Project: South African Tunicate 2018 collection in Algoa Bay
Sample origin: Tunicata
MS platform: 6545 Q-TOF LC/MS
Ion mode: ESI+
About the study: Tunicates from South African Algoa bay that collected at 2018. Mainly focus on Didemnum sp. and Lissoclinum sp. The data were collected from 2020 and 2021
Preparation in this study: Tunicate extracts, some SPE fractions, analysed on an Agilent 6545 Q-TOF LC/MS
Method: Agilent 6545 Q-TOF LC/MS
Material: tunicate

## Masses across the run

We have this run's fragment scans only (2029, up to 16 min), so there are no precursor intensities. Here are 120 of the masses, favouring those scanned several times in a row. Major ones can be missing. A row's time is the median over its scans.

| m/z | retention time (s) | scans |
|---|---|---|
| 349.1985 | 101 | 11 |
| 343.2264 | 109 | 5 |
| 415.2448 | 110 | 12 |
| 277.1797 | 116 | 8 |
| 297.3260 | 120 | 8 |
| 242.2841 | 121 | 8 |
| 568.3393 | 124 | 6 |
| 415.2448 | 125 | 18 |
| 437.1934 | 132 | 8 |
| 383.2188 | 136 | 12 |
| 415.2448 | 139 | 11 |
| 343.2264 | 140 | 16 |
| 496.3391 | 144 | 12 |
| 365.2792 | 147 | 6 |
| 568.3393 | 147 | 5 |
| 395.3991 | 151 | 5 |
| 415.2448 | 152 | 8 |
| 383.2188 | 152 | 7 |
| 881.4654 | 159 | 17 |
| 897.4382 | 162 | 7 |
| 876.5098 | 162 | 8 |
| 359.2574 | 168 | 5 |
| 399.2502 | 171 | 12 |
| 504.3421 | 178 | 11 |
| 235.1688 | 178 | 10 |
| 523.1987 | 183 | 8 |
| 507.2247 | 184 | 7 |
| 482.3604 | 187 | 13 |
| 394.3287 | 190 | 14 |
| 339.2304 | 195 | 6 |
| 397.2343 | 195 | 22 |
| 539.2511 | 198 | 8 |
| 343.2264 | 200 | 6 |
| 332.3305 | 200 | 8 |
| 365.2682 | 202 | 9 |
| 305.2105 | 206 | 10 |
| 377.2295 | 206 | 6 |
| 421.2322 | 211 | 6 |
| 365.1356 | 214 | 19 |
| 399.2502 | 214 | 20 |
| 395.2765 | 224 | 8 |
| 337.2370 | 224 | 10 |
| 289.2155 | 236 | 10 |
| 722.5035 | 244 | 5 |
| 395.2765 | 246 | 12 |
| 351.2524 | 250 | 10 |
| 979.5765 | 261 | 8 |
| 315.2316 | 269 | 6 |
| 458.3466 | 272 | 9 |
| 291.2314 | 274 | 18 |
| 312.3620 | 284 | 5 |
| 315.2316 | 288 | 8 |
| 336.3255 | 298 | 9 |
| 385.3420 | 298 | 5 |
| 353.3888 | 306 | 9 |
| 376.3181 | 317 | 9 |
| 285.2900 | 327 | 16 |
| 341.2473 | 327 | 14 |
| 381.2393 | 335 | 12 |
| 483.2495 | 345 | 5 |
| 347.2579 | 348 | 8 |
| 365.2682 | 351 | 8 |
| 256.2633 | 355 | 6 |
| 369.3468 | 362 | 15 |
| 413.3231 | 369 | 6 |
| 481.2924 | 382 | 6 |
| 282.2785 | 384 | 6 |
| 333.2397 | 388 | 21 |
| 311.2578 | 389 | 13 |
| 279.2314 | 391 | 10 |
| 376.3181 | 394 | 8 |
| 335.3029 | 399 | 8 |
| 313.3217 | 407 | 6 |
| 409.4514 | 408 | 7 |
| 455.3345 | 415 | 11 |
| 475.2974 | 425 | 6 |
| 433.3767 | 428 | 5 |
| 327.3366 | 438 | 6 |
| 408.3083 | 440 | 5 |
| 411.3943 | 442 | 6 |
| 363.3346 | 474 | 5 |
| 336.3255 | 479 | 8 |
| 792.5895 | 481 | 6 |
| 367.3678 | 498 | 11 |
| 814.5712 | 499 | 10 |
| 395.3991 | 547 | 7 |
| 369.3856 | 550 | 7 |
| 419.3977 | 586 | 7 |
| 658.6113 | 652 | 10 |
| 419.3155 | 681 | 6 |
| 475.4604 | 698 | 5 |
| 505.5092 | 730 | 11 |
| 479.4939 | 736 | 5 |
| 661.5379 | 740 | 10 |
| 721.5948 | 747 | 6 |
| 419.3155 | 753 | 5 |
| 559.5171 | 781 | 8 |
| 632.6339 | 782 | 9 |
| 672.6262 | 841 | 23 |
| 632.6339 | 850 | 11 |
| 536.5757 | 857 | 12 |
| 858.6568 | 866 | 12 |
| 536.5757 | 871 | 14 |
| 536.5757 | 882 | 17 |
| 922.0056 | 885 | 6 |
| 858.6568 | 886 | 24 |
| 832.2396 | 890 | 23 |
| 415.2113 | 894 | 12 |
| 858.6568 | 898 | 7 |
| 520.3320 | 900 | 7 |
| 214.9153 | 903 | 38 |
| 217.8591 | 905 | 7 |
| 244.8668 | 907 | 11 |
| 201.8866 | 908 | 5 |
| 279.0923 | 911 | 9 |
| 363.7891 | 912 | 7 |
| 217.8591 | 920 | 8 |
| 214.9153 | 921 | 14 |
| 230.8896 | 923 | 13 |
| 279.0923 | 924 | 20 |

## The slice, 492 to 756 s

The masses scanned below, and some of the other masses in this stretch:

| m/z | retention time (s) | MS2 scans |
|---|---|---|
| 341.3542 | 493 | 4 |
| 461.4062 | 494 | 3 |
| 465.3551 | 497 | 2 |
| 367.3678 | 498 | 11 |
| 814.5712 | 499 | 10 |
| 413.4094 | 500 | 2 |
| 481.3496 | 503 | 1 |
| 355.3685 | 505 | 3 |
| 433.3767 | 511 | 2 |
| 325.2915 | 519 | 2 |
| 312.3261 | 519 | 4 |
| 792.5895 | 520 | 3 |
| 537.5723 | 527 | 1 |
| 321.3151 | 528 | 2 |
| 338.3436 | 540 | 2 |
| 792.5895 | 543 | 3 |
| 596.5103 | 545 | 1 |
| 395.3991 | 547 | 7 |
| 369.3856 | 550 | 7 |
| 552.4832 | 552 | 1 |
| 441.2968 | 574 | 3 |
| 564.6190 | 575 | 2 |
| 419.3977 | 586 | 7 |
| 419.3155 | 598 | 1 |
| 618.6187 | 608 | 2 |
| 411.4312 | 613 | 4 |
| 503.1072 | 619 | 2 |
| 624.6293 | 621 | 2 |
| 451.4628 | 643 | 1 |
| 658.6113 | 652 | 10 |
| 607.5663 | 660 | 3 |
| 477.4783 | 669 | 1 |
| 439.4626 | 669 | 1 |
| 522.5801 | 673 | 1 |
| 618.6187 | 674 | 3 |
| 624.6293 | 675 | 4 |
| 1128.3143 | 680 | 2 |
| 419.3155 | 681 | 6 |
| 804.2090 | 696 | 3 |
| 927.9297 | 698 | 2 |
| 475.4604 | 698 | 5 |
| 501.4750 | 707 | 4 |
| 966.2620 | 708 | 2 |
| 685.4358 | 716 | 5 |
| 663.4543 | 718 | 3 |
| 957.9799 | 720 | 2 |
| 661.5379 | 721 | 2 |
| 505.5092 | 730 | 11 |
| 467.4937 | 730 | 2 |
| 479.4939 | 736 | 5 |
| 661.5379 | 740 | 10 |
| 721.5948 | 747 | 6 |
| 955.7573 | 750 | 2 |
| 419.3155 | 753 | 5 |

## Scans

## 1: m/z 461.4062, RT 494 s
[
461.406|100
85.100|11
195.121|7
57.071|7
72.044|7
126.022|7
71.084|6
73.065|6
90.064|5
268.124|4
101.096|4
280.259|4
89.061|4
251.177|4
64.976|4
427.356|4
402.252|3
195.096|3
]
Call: By mass alone: 85.100 C6H13+, 73.065 C4H9O+, 72.044 C3H6NO+.

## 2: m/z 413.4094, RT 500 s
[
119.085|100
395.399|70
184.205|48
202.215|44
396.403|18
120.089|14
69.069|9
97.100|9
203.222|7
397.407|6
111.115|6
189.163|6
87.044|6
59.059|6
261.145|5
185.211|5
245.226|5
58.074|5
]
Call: C25H53N2O2+; most likely C25H52N2O2 as [M+H]+. No structure assigned. Estimated probability 0.85.
Assigned peaks:
- 59.059: C2H7N2+
- 69.069: C5H9+
- 87.044: C4H7O2+
- 97.100: C7H13+
- 119.085: C9H11+
- 184.205: C12H26N+
- 189.163: C14H21+
- 202.215: C12H28NO+
- 395.399: C25H51N2O+ loss of H2O

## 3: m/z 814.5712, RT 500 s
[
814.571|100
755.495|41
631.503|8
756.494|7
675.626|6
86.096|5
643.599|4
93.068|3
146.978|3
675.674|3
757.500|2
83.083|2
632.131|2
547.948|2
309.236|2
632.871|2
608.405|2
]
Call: C46H82NNaO7P+; most likely C46H82NO7P as [M+Na]+. No structure assigned. Estimated probability 0.74. Likely class: Glycerophospholipids.
Assigned peaks:
- 86.096: C5H12N+
- 675.626: C45H82NNaO+•
- 755.495: C43H73NaO7P+ loss of C3H9N
- 756.494: C42H72NNaO7P+ loss of C4H10
- 814.571: C46H82NNaO7P+ (precursor)

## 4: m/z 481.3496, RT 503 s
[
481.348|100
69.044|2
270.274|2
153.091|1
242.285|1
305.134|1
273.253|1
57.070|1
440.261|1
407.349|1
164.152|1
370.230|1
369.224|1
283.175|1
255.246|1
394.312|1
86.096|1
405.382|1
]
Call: Mass differences fit C2H2O3 to 407.349. By mass alone: 86.096 C5H12N+, 69.044 C3H5N2+, 57.070 C4H9+. Often a marker: 86.096 (leucine or isoleucine immonium); isomers are possible.

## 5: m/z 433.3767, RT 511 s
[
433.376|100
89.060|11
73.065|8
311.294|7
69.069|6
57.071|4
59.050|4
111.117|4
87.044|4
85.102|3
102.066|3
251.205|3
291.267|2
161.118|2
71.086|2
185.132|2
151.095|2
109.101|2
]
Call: By mass alone: 111.117 C8H15+, 109.101 C8H13+, 102.066 C3H8N3O+, 89.060 C4H9O2+, 87.044 C4H7O2+, 73.065 C4H9O+, 71.086 C5H11+, 59.050 C3H7O+. Often a marker: 89.060 (polyethylene glycol unit); isomers are possible.

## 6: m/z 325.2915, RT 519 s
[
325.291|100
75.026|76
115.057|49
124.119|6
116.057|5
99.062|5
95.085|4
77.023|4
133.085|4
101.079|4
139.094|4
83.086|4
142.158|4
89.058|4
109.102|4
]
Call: By mass alone: 95.085 C7H11+, 77.023 C2H5O3+.

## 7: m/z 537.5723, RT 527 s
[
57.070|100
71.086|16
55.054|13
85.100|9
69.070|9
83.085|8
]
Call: Ion formula probably C35H73N2O+. This scan alone may not settle the call. Estimated probability 0.78.
Assigned peaks:
- 55.054: C4H7+
- 57.070: C4H9+
- 69.070: C5H9+
- 71.086: C5H11+
- 83.085: C6H11+

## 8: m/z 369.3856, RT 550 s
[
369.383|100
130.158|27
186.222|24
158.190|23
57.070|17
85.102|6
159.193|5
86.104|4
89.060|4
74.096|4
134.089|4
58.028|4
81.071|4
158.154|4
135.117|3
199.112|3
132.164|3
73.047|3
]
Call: Ion formula probably C23H49N2O+. Estimated probability 0.70.
Assigned peaks:
- 57.070: C4H9+
- 58.028: C2H4NO+
- 74.096: C4H12N+
- 85.102: C6H13+
- 130.158: C8H20N+
- 135.117: C10H15+
- 158.154: C9H20NO+
- 158.190: C10H24N+
- 186.222: C12H28N+
- 369.383: C23H49N2O+ (precursor)

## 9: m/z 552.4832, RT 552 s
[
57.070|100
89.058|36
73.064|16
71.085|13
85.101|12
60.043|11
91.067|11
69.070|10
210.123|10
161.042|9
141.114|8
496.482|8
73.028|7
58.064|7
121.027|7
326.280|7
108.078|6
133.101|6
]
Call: [M+NH4]+ of C30H62O7; a weak lead is CCCCCCCCCCCCCCCCCCOCCOCCOCCOCCOCCOCCO or something close to it. Estimated probability 0.69.
Assigned peaks:
- 57.070: C4H9+
- 69.070: C5H9+
- 71.085: C5H11+
- 73.028: C3H5O2+
- 73.064: C4H9O+
- 85.101: C6H13+
- 121.027: C7H5O2+
- 133.101: C10H13+
- 210.123: C12H18O3+•

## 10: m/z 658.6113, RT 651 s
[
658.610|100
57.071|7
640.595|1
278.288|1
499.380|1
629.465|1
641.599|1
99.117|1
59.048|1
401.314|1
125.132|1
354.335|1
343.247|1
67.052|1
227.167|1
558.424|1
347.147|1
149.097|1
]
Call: By mass alone: 125.132 C9H17+, 99.117 C7H15+, 59.048 C3H7O+.

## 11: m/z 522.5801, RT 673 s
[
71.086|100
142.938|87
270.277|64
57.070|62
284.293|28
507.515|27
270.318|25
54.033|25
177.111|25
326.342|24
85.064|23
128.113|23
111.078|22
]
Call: By mass alone: 57.070 C4H9+, 54.033 C3H4N+.

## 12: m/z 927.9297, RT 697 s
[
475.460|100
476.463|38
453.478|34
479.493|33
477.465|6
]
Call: Ion formula probably C58H120N4NaO2+. This ion alone may not settle the call. Estimated probability 0.56.
Assigned peaks:
- 453.478: C29H61N2O+
- 479.493: C31H63N2O+

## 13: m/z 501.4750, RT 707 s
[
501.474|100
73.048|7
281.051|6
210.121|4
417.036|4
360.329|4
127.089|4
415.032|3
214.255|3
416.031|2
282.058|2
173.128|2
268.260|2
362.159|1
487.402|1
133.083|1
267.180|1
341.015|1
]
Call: The ion is C31H62N2NaO+. This ion alone may not settle the call.

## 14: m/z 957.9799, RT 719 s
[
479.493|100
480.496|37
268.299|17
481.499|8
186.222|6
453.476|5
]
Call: C62H125N4O2+; most likely C31H62N2O as [2M+H]+. No structure assigned. This ion alone may not settle the call. Estimated probability 0.76.
Assigned peaks:
- 186.222: C12H28N+
- 268.299: C18H38N+
- 453.476: C29H61N2O+
- 479.493: C31H63N2O+

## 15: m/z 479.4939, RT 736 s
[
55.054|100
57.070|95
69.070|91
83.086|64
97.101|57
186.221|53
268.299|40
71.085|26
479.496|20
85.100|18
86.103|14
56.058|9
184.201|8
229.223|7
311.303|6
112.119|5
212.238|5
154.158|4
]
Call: C31H63N2O+; most likely C31H62N2O as [M+H]+. No structure assigned. Estimated probability 0.87.
Ranked candidates for C31H62N2O [M+H]+:
- CCCCCCCCC=CCCCCCCCCNC(=O)NCCCCCCCCCCCC (in silico) 0.21
- none of these 0.79
Assigned peaks:
- 55.054: C4H7+
- 57.070: C4H9+
- 69.070: C5H9+
- 71.085: C5H11+
- 83.086: C6H11+
- 85.100: C6H13+
- 97.101: C7H13+
- 154.158: C10H20N+
- 186.221: C12H28N+
- 268.299: C18H38N+
- 311.303: C19H39N2O+
- 479.496: C31H63N2O+ (precursor)

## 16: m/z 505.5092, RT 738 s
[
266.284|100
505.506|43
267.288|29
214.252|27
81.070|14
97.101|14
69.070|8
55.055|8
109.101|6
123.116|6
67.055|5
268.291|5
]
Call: Ion formula probably C33H65N2O+. Estimated probability 0.71.
Ranked candidates for C33H64N2O [M+H]+:
- CCCCCC=CCC=CCCCCCCCCNC(=O)NCCCCCCCCCCCCCC (in silico) 0.18
- none of these 0.82
Assigned peaks:
- 55.055: C4H7+
- 67.055: C5H7+
- 69.070: C5H9+
- 81.070: C6H9+
- 97.101: C7H13+
- 109.101: C8H13+
- 123.116: C9H15+
- 214.252: C14H32N+
- 266.284: C18H36N+
- 505.506: C33H65N2O+ (precursor)

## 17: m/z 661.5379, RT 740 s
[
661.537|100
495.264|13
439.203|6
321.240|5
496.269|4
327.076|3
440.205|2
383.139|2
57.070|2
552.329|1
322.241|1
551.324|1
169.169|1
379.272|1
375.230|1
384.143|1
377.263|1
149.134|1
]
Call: Ion formula probably C39H74NaO6+.

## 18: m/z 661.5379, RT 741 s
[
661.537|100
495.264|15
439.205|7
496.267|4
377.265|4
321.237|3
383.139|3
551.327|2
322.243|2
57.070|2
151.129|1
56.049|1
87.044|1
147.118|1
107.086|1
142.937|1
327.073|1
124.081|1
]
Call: Ion formula probably C39H74NaO6+.

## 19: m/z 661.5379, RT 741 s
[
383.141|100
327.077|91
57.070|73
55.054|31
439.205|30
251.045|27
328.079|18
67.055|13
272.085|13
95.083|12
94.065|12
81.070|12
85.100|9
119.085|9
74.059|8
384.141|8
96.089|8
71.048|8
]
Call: Ion formula probably C39H74NaO6+. This scan alone may not settle the call.

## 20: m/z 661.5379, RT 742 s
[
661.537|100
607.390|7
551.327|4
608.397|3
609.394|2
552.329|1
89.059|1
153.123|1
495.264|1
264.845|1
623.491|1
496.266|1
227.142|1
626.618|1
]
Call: Ion formula probably C39H74NaO6+. This scan alone may not settle the call.

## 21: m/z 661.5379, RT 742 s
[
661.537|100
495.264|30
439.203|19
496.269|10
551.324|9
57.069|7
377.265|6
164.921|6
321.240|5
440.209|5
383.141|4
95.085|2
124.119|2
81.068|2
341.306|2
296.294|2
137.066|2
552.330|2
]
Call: Ion formula probably C39H74NaO6+.

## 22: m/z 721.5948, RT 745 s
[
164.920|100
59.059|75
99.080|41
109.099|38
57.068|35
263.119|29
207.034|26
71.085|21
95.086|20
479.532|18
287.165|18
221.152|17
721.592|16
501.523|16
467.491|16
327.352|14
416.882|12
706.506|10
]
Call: By mass alone: 71.085 C5H11+, 59.059 C2H7N2+.

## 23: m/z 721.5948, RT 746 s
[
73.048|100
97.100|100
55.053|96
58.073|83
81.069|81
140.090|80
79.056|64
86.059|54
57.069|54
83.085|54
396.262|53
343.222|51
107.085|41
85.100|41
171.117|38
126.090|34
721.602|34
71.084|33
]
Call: By mass alone: 171.117 C13H15+, 107.085 C8H11+, 97.100 C7H13+, 83.085 C6H11+, 81.069 C6H9+, 57.069 C4H9+.

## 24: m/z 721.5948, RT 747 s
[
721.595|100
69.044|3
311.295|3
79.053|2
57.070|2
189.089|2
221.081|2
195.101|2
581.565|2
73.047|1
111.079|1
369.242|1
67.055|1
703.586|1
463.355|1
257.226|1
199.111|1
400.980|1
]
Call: By mass alone: 79.053 C6H7+, 69.044 C3H5N2+, 57.070 C4H9+.

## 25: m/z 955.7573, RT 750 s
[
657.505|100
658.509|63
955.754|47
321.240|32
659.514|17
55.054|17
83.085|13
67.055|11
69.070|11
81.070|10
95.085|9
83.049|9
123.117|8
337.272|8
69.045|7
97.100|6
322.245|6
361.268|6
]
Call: Ion formula probably C57H104NaO9+.
Assigned peaks:
- 55.054: C4H7+
- 67.055: C5H7+
- 69.070: C5H9+
- 81.070: C6H9+
- 83.049: C5H7O+
- 83.085: C6H11+
- 95.085: C7H11+
- 97.100: C7H13+
- 123.117: C9H15+
- 337.272: C21H37O3+
- 361.268: C21H38NaO3+
- 658.509: C39H71NaO6+•
- 955.754: C57H104NaO9+ (precursor)

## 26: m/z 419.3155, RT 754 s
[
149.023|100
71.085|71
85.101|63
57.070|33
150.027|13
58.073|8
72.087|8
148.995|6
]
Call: Candidate ion formulas, none certain: C26H43O4+, score 0.74. The first would be C26H42O4 as [M+H]+. Assuming C26H43O4+: peaks explained: 149.023 C8H5O3+, 85.101 C6H13+, 71.085 C5H11+, 57.070 C4H9+. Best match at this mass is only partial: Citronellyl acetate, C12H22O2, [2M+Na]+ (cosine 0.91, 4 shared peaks).

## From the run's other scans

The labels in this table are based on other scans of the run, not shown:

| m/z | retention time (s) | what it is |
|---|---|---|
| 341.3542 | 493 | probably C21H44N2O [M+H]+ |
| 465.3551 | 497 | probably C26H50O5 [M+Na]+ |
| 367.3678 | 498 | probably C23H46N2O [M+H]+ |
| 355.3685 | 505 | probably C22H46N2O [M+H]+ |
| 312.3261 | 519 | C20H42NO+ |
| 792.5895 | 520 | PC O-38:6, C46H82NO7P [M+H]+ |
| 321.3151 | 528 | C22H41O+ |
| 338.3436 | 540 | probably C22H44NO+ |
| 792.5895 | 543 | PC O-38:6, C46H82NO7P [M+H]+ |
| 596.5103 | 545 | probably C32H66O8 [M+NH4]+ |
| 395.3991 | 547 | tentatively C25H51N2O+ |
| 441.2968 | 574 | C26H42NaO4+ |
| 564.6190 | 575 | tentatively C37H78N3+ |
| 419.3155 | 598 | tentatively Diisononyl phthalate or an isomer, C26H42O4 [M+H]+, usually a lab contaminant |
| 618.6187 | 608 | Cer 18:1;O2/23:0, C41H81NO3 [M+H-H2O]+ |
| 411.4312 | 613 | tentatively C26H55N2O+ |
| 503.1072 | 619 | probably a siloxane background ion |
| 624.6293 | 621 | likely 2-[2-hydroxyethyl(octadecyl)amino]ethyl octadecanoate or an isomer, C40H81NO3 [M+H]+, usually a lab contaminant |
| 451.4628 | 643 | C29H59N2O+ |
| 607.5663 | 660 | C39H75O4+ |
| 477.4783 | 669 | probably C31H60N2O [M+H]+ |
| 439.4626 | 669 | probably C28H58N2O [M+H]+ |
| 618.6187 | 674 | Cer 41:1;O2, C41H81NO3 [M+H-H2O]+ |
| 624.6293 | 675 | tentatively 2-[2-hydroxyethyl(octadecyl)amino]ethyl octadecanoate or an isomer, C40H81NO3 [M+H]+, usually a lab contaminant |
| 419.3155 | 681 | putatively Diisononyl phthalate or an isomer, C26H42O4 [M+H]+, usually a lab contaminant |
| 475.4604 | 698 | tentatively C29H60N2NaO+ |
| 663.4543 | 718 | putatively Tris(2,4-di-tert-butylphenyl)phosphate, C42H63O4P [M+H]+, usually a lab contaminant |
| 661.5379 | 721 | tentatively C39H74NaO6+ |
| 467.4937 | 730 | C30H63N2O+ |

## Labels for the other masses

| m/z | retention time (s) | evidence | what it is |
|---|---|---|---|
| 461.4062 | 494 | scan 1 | unlabelled |
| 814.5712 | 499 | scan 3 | probably C46H82NO7P [M+Na]+ |
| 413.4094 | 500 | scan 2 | probably C25H52N2O2 [M+H]+ |
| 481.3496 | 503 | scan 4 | unlabelled |
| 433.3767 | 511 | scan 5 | unlabelled |
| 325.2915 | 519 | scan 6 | unlabelled |
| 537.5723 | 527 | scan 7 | tentatively C35H73N2O+ |
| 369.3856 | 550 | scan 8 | tentatively C23H49N2O+ |
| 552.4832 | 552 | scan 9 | tentatively CCCCCCCCCCCCCCCCCCOCCOCCOCCOCCOCCOCCO or an isomer, C30H62O7 [M+NH4]+, usually a lab contaminant |
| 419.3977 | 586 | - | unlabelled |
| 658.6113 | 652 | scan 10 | unlabelled |
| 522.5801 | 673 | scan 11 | unlabelled |
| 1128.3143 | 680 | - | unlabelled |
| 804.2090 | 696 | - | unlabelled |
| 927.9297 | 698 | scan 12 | tentatively C58H120N4NaO2+ |
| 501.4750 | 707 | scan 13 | probably C31H62N2NaO+ |
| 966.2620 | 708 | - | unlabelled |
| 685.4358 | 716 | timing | probably [M+Na]+ of the molecule that gives 663.4543 (putatively Tris(2,4-di-tert-butylphenyl)phosphate), usually a lab contaminant |
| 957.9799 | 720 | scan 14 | probably C31H62N2O [2M+H]+ |
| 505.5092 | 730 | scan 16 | tentatively C33H65N2O+ |
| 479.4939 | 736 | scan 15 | probably C31H62N2O [M+H]+ |
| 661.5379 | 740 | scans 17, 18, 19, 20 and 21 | tentatively C39H74NaO6+ |
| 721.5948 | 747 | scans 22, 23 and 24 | unlabelled |
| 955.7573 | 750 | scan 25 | tentatively C57H104NaO9+ |
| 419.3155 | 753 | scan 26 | unlabelled |

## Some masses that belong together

- At 718 s, 2 masses probably come from one molecule, putatively Tris(2,4-di-tert-butylphenyl)phosphate (C42H63O4P), usually a lab contaminant: 663.4543 [M+H]+ and 685.4358 [M+Na]+.